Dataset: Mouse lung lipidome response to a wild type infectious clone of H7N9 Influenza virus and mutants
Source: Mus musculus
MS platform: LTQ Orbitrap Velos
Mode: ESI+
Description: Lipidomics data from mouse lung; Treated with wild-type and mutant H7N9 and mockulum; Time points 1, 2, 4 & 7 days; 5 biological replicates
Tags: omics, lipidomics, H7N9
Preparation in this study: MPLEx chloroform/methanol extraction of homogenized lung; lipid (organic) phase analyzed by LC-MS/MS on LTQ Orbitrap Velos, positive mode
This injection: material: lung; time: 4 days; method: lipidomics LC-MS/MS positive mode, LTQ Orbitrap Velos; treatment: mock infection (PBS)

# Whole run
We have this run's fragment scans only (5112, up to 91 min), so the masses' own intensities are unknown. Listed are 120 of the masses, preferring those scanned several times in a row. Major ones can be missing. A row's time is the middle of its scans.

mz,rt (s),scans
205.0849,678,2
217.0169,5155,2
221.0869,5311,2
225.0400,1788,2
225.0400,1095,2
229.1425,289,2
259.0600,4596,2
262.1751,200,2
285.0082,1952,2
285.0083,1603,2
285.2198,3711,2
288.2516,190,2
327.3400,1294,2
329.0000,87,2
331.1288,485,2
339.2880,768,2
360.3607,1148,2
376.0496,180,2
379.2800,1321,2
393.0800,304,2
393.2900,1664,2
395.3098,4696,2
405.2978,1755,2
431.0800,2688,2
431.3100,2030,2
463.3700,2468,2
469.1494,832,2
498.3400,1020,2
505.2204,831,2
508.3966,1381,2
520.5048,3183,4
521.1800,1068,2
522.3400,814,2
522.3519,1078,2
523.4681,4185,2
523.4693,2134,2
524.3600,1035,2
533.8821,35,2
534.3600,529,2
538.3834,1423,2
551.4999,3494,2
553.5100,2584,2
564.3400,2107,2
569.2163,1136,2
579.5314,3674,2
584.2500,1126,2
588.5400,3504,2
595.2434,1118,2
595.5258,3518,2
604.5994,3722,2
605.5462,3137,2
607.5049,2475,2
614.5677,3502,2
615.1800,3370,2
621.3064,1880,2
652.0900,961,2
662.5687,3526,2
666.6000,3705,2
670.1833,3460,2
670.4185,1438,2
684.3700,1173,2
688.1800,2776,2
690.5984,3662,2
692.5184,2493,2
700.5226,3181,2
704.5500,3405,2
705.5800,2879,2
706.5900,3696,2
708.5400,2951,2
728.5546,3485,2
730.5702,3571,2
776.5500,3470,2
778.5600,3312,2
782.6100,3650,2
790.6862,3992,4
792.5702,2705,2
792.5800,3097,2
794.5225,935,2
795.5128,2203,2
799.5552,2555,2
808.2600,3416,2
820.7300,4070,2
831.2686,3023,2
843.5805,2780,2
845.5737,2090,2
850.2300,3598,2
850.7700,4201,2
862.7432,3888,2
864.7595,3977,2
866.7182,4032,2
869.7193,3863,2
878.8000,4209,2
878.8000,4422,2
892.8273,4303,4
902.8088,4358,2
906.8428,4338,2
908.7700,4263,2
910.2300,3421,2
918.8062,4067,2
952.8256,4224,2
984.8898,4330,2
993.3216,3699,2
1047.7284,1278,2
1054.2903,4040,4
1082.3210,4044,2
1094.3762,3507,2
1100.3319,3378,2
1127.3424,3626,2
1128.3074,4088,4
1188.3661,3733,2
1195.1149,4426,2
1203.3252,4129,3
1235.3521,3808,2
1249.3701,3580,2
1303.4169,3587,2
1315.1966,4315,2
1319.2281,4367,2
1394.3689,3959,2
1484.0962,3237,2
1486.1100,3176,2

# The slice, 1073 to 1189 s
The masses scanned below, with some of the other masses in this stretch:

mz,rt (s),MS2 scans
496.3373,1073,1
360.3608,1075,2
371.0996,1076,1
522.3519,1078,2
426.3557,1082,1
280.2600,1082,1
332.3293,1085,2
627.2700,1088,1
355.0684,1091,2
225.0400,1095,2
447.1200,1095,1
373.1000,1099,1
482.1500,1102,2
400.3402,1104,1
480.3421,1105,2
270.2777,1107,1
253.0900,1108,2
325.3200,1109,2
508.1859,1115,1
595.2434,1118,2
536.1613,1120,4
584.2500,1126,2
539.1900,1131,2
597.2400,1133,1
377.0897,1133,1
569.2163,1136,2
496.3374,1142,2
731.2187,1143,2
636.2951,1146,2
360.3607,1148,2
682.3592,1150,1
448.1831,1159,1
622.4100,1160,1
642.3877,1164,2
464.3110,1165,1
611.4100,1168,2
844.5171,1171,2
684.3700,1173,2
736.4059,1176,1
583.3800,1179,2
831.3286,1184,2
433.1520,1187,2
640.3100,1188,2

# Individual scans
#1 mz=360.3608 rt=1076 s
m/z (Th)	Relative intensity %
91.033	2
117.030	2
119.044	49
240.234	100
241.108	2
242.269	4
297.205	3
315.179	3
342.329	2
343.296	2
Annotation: Composition C25H46N+; not identified further. A better scan would help confirm this. Some main peaks are unassigned, so the spectrum may be mixed.

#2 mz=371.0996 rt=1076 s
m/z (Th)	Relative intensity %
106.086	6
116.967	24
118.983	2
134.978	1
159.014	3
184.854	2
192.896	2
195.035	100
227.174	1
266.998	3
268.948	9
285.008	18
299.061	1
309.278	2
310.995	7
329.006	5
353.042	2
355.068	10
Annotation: Likely siloxane background ion. A better scan would help confirm this. Estimated probability 0.93.

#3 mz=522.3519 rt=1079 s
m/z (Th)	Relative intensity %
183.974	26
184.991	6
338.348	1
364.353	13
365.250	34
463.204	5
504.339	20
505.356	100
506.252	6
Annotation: Composition C26H53NO7P+; not identified further. A better scan would help confirm this.

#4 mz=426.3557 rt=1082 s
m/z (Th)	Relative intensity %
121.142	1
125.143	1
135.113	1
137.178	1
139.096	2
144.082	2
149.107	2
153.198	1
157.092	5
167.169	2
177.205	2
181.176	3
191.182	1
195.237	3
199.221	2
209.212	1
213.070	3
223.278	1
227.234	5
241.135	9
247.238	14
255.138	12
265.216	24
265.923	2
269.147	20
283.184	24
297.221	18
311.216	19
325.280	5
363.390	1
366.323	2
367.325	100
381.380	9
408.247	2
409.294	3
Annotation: Tentative composition C25H48NO4+. A better scan would help confirm this. Some main peaks are unassigned, so the spectrum may be mixed.

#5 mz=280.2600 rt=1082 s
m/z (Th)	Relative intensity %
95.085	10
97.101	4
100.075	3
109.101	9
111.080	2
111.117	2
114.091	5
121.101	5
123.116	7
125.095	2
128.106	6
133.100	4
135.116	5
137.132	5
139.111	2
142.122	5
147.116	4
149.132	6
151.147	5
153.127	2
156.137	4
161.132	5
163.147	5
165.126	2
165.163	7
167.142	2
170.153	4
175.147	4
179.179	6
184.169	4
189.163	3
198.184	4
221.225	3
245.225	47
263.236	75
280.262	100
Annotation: Composition C18H34NO+; not identified further. Estimated probability 1.00.
Fragment ions:
  95.085 C7H11+ loss of C11H23NO
  97.101 C7H13+ loss of C11H21NO
  100.075 C5H10NO+ loss of C13H24
  109.101 C8H13+ loss of C10H21NO
  114.091 C6H12NO+ loss of C12H22
  121.101 C9H13+ loss of C9H21NO
  123.116 C9H15+ loss of C9H19NO
  128.106 C7H14NO+ loss of C11H20
  133.100 C10H13+
  135.116 C10H15+ loss of C8H19NO
  137.132 C10H17+ loss of C8H17NO
  142.122 C8H16NO+ loss of C10H18
  147.116 C11H15+
  149.132 C11H17+ loss of C7H17NO
  151.147 C11H19+ loss of C7H15NO
  156.137 C9H18NO+ loss of C9H16
  163.147 C12H19+ loss of C6H15NO
  165.163 C12H21+ loss of C6H13NO
  170.153 C10H20NO+ loss of C8H14
  179.179 C13H23+ loss of C5H11NO
  184.169 C11H22NO+ loss of C7H12
  198.184 C12H24NO+ loss of C6H10
  245.225 C18H29+ loss of H2O + NH3
  263.236 C18H31O+ loss of NH3
  280.262 C18H34NO+ precursor

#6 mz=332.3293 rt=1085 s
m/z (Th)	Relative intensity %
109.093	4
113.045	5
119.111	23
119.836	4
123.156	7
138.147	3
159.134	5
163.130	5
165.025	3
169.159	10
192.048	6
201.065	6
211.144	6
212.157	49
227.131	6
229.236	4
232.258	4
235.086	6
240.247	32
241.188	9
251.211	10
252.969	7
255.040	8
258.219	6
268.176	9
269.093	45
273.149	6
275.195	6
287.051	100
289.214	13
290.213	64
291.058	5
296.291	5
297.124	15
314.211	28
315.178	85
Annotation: Tentative composition C23H42N+. A better scan would help confirm this. Some main peaks are unassigned, so the spectrum may be mixed.

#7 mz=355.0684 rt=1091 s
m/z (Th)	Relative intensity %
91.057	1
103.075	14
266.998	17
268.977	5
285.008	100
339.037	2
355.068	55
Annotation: Likely siloxane background ion. Estimated probability 0.95.

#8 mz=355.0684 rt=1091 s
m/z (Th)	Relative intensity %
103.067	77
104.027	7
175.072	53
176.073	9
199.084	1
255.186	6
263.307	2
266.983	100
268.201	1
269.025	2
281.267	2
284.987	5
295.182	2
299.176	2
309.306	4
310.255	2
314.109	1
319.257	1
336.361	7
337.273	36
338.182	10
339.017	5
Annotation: Likely siloxane background ion. A better scan would help confirm this. Estimated probability 0.93.

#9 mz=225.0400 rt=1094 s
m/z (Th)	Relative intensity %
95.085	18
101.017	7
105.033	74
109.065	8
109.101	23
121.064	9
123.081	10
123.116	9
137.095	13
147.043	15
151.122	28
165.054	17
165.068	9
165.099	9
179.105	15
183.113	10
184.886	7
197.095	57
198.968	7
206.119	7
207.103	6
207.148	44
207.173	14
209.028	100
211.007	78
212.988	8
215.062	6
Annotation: Fragments with one fitting formula: 121.064 C8H9O+.

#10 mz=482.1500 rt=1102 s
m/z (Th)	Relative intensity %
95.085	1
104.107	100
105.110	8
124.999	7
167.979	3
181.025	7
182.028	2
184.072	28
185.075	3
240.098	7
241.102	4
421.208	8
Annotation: Ranked ion formulas (unconfirmed): C22H25N3NaO8+ 0.16. Fragments with one fitting formula: 104.107 C5H14NO+. Possible markers: 104.107 (choline).

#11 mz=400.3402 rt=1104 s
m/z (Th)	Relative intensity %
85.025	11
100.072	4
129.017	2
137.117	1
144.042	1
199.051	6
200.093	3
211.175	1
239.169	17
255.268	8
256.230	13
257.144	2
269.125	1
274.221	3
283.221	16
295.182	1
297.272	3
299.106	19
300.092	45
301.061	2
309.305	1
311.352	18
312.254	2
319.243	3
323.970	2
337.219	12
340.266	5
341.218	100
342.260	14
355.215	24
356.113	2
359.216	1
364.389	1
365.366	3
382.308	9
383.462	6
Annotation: Tentative composition C23H46NO4+. Some main peaks are unassigned, so the spectrum may be mixed.

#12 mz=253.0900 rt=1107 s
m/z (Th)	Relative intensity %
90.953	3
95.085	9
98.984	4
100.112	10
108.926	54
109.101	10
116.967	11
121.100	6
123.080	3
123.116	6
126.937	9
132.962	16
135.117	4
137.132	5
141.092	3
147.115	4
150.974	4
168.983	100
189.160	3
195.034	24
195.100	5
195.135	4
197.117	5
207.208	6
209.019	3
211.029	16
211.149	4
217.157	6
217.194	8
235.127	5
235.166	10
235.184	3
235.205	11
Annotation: Fragments with one fitting formula: 123.116 C9H15+, 121.100 C9H13+, 109.101 C8H13+, 95.085 C7H11+.

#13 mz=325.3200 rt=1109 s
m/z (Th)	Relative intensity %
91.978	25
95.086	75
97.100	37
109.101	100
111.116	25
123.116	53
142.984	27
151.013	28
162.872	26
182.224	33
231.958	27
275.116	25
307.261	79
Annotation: Fragments with one fitting formula: 123.116 C9H15+, 111.116 C8H15+, 109.101 C8H13+, 97.100 C7H13+, 95.086 C7H11+.

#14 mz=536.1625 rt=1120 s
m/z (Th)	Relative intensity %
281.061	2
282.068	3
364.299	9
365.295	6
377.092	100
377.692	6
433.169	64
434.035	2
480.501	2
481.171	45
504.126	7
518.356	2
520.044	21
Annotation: Likely siloxane background ion. A better scan would help confirm this. Estimated probability 0.93.

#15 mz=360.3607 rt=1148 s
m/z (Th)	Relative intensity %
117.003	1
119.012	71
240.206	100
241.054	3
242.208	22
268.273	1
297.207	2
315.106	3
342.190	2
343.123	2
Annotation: Composition C25H46N+; not identified further. A better scan would help confirm this. Some main peaks are unassigned, so the spectrum may be mixed.

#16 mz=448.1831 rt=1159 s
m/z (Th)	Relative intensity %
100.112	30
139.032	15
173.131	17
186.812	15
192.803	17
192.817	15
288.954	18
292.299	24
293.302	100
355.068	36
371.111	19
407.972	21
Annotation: Fragments with one fitting formula: 173.131 C13H17+, 100.112 C6H14N+.

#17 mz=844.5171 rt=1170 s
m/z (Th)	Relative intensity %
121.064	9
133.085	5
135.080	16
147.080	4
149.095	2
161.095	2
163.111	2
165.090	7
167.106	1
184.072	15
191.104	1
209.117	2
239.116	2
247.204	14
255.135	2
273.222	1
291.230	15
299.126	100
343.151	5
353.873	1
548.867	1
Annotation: Fragments with one fitting formula: 135.080 C9H11O+, 133.085 C6H13O3+, 121.064 C8H9O+.

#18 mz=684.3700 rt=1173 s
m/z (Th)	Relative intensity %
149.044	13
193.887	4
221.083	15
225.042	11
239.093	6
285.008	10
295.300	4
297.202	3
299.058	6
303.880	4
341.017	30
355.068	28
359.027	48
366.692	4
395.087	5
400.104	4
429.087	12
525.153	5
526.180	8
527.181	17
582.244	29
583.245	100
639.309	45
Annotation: Likely siloxane background ion. Estimated probability 0.95.

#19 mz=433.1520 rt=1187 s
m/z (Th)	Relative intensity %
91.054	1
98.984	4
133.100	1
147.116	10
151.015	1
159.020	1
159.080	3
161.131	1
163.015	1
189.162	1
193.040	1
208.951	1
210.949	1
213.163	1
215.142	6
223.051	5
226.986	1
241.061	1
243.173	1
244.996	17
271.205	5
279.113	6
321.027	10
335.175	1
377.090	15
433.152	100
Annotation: Neutral losses: C4H8 to 377.090. Fragments with one fitting formula: 161.131 C12H17+, 147.116 C11H15+.

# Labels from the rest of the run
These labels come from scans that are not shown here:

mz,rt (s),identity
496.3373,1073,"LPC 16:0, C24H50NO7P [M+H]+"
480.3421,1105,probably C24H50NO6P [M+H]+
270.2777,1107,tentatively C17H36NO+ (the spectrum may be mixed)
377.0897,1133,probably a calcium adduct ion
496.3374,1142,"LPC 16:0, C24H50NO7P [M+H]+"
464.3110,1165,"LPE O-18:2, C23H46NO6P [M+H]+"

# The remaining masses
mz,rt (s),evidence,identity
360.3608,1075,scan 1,probably C25H46N+ (the spectrum may be mixed)
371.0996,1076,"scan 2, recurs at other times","probably a siloxane background ion (perhaps background, or a peak's tail)"
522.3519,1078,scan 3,probably C26H53NO7P+
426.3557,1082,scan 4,tentatively C25H48NO4+ (the spectrum may be mixed)
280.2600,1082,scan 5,C18H34NO+
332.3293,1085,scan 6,tentatively C23H42N+ (the spectrum may be mixed)
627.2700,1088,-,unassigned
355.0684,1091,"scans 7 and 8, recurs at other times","probably a siloxane background ion (perhaps background, or a peak's tail)"
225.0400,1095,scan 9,unassigned
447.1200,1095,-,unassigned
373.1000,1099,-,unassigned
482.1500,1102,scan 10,unassigned
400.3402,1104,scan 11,tentatively C23H46NO4+ (the spectrum may be mixed)
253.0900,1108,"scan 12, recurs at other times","unassigned (perhaps background, or a peak's tail)"
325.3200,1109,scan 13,unassigned
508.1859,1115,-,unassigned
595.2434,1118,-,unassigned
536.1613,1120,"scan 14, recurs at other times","probably a siloxane background ion (perhaps background, or a peak's tail)"
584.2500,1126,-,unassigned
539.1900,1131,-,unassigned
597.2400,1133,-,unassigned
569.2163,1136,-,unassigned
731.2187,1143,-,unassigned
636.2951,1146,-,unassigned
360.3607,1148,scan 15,probably C25H46N+ (the spectrum may be mixed)
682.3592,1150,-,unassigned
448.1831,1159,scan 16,unassigned
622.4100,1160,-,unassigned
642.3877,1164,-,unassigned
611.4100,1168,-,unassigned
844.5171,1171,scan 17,unassigned
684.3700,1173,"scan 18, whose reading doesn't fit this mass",unassigned
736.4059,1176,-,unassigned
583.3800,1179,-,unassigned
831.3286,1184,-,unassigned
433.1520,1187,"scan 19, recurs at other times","unassigned (perhaps background, or a peak's tail)"
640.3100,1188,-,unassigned